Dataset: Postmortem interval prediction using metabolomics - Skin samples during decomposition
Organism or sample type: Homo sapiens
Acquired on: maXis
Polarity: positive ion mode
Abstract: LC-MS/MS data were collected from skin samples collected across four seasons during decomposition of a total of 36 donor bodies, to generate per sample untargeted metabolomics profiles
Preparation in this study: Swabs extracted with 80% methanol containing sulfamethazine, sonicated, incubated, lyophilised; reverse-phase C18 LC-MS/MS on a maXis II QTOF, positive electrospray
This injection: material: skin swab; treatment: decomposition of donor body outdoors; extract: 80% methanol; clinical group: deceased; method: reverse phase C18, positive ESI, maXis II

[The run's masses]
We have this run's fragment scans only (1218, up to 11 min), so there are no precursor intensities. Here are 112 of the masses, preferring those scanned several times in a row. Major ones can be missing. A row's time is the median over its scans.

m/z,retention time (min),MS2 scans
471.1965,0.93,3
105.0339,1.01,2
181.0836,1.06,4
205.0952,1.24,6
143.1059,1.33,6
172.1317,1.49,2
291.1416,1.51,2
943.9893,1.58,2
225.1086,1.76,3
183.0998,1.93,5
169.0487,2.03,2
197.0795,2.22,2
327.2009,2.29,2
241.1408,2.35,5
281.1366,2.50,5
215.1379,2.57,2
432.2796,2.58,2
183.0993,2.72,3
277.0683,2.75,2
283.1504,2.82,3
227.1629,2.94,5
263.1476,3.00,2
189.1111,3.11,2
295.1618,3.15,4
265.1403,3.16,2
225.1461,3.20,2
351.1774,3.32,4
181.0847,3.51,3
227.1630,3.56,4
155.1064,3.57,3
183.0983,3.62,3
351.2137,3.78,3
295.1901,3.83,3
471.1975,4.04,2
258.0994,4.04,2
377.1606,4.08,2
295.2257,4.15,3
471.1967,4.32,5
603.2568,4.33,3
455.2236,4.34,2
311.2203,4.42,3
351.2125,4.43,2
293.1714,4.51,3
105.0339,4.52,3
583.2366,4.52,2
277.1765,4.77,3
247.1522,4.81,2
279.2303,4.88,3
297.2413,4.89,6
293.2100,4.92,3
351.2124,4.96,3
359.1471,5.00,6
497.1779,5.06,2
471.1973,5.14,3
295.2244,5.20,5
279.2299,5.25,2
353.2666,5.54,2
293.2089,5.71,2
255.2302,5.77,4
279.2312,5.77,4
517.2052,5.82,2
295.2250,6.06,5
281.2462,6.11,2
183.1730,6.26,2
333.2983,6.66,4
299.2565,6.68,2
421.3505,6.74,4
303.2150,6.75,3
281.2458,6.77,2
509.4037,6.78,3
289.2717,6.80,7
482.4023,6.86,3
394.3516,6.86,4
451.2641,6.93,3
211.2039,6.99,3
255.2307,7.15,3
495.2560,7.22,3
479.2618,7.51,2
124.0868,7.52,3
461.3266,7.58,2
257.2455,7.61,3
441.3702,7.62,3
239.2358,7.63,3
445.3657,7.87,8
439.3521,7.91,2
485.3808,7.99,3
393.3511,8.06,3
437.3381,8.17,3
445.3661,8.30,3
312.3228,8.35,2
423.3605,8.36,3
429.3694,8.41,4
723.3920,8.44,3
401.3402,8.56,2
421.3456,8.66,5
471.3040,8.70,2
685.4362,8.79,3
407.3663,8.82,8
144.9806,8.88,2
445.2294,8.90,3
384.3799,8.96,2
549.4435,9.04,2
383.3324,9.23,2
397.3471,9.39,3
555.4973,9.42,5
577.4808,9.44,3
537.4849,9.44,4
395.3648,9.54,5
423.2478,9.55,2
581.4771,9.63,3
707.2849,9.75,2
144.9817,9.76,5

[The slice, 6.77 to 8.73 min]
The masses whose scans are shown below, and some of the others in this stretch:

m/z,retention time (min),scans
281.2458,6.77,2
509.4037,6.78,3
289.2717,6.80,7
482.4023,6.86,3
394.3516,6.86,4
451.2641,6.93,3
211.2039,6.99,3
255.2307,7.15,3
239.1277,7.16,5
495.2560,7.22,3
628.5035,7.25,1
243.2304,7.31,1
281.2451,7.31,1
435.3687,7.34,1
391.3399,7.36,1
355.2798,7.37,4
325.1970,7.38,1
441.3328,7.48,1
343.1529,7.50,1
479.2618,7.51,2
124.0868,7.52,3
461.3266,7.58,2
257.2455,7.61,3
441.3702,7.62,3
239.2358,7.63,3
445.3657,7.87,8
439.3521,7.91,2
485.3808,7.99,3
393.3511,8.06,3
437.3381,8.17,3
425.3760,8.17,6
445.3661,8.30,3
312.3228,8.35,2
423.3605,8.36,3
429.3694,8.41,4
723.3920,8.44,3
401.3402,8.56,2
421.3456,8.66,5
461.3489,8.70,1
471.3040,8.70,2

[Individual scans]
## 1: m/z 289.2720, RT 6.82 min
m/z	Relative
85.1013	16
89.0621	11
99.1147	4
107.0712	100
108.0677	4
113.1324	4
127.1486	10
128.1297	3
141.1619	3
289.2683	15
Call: Ion C17H37O3+, likely [M+H]+ of C17H36O3; structure open. Estimated probability 0.97.
Ranked candidates for C17H36O3 [M+H]+: 2-(2-tridecoxyethoxy)ethanol, CCCCCCCCCCCCCOCCOCCO 39%; 2-[2-(11-methyldodecoxy)ethoxy]ethanol, CC(C)CCCCCCCCCCOCCOCCO 4%; not listed 57%
Assigned peaks: 127.1486 = C9H19+; 107.0712 = C4H11O3+; 85.1013 = C6H13+

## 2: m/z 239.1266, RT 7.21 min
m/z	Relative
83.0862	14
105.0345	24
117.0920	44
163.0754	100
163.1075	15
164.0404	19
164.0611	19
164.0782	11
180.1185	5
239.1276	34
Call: Ion C13H19O4+, likely [M+H]+ of C13H18O4; structure open. Estimated probability 0.94. Likely class: Benzene and substituted derivatives.
Assigned peaks: 239.1276 = precursor; 163.0754 = C10H11O2+; 117.0920 = C6H13O2+; 105.0345 = C7H5O+; 83.0862 = C6H11+

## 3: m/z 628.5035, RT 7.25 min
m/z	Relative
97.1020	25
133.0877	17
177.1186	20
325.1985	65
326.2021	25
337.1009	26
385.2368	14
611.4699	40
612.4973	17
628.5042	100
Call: Fragments with one fitting formula: 97.1020 C7H13+.

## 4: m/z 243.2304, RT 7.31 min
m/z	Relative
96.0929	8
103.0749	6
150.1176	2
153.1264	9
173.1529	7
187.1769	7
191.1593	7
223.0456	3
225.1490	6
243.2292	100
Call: Ion formula probably C15H31O2+. A better scan would help confirm this.

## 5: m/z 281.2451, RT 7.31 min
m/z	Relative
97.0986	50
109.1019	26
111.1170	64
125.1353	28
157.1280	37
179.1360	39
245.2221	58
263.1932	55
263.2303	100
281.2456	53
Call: Ion formula probably C18H33O2+. Much of the strong signal is not assigned to this ion.

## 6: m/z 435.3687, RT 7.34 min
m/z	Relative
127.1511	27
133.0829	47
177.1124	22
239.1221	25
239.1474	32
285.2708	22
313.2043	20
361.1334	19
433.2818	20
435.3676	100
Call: Ion formula probably C24H51O6+. The call may need more than this one scan. Much of the strong signal is not assigned to this ion.

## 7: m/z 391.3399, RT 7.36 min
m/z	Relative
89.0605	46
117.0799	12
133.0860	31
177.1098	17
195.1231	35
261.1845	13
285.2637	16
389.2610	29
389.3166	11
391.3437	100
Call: Ion formula probably C22H47O5+.

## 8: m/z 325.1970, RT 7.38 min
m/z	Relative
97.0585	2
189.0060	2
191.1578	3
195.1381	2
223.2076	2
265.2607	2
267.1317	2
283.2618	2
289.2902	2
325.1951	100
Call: Composition C16H30NaO5+; not identified further. This ion alone may not settle the call.

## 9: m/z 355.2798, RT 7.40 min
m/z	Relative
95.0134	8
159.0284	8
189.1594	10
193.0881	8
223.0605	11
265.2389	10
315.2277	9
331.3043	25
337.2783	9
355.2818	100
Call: Ion formula probably C21H39O4+. A better scan would help confirm this.

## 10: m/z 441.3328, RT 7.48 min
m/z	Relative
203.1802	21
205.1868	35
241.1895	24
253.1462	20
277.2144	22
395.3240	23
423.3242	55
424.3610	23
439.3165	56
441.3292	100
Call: Precursor loses H2O to 423.3242.

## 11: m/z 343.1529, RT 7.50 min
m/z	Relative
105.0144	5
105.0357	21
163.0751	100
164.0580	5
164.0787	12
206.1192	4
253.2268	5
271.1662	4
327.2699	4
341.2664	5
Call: [M+H]+ of C20H22O5; best candidate, uncertain: Di(propylene glycol) dibenzoate, CC(COCC(C)OC(=O)c1ccccc1)OC(=O)c1ccccc1. A better scan would help confirm this. Estimated probability 0.65.
Ranked candidates for C20H22O5 [M+H]+: Di(propylene glycol) dibenzoate, CC(COCC(C)OC(=O)c1ccccc1)OC(=O)c1ccccc1 65%; 3-(3-benzoyloxypropoxy)propyl benzoate, O=C(OCCCOCCCOC(=O)c1ccccc1)c1ccccc1 8%; 2-(2-benzoyloxypropoxy)propyl benzoate, CC(COC(=O)c1ccccc1)OCC(C)OC(=O)c1ccccc1 7%; 3-(2-benzoyloxypropoxy)propyl benzoate, CC(COCCCOC(=O)c1ccccc1)OC(=O)c1ccccc1 3%; not listed 17%
Assigned peaks: 163.0751 = C10H11O2+

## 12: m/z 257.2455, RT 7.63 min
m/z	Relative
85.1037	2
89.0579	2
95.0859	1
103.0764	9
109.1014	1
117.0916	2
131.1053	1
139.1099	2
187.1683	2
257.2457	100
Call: Composition C16H33O2+; not identified further. Estimated probability 0.92. Likely class: Fatty Acyls.
Assigned peaks: 257.2457 = precursor; 187.1683 = C11H23O2+; 131.1053 = C7H15O2+; 117.0916 = C6H13O2+; 109.1014 = C8H13+; 103.0764 = C5H11O2+; 95.0859 = C7H11+

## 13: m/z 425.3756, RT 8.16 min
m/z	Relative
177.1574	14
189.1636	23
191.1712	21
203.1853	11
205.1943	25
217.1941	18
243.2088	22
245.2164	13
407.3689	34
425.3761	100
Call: Composition C30H49O+; not identified further. Estimated probability 0.98.
Ranked candidates: Protopanaxadiol, CC(C)=CCCC(C)(O)C1CCC2(C)C1C(O)CC1C3(C)CCC(O)C(C)(C)C3CCC12C as [M+H-2H2O]+ 25%; CC(C)=CCC=C(C)C1CCC2(C)C1C(O)CC1C3(C)CCC(O)C(C)(C)C3CCC12C as [M+H-H2O]+ 10%; not listed 65%
Assigned peaks: 407.3689 = C30H47+; 243.2088 = C18H27+; 217.1941 = C16H25+; 205.1943 = C15H25+; 189.1636 = C14H21+

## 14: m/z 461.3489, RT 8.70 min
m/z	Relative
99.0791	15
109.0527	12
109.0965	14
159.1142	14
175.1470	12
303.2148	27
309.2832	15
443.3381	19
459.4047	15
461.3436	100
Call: Precursor loses H2O to 443.3381.

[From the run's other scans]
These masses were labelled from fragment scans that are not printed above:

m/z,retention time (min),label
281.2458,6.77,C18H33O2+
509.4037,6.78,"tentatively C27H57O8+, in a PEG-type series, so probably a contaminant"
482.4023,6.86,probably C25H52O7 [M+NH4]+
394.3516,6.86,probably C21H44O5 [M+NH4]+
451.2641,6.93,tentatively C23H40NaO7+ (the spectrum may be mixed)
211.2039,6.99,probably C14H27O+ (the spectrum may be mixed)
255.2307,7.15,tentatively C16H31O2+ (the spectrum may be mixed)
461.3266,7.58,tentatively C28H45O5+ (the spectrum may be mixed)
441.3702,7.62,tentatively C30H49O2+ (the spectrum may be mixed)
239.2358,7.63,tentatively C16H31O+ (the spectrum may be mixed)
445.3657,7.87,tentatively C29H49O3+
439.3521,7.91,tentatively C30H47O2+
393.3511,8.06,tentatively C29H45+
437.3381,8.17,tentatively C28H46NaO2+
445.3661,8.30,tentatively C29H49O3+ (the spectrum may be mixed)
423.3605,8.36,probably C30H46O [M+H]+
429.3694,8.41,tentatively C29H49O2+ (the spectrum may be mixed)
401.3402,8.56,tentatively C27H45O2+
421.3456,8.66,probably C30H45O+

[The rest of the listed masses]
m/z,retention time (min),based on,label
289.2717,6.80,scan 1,"probably C17H36O3 [M+H]+, in a PEG-type series, so probably a contaminant"
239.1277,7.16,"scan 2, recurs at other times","probably C13H18O4 [M+H]+ (perhaps background, or a peak's tail)"
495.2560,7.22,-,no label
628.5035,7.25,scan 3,no label
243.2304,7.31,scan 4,tentatively C15H31O2+
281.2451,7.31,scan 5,tentatively C18H33O2+ (the spectrum may be mixed)
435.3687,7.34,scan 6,tentatively C24H51O6+ (the spectrum may be mixed)
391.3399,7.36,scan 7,tentatively C22H47O5+
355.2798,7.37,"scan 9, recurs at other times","tentatively C21H39O4+ (perhaps background, or a peak's tail)"
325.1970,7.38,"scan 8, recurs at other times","probably C16H30NaO5+ (perhaps background, or a peak's tail)"
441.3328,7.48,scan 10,no label
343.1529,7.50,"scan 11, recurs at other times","tentatively Di(propylene glycol) dibenzoate, C20H22O5 [M+H]+, usually a lab contaminant (perhaps background, or a peak's tail)"
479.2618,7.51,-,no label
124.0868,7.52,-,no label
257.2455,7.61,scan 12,C16H33O2+
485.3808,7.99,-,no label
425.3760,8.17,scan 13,C30H49O+
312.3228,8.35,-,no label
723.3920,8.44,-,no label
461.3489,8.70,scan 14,no label
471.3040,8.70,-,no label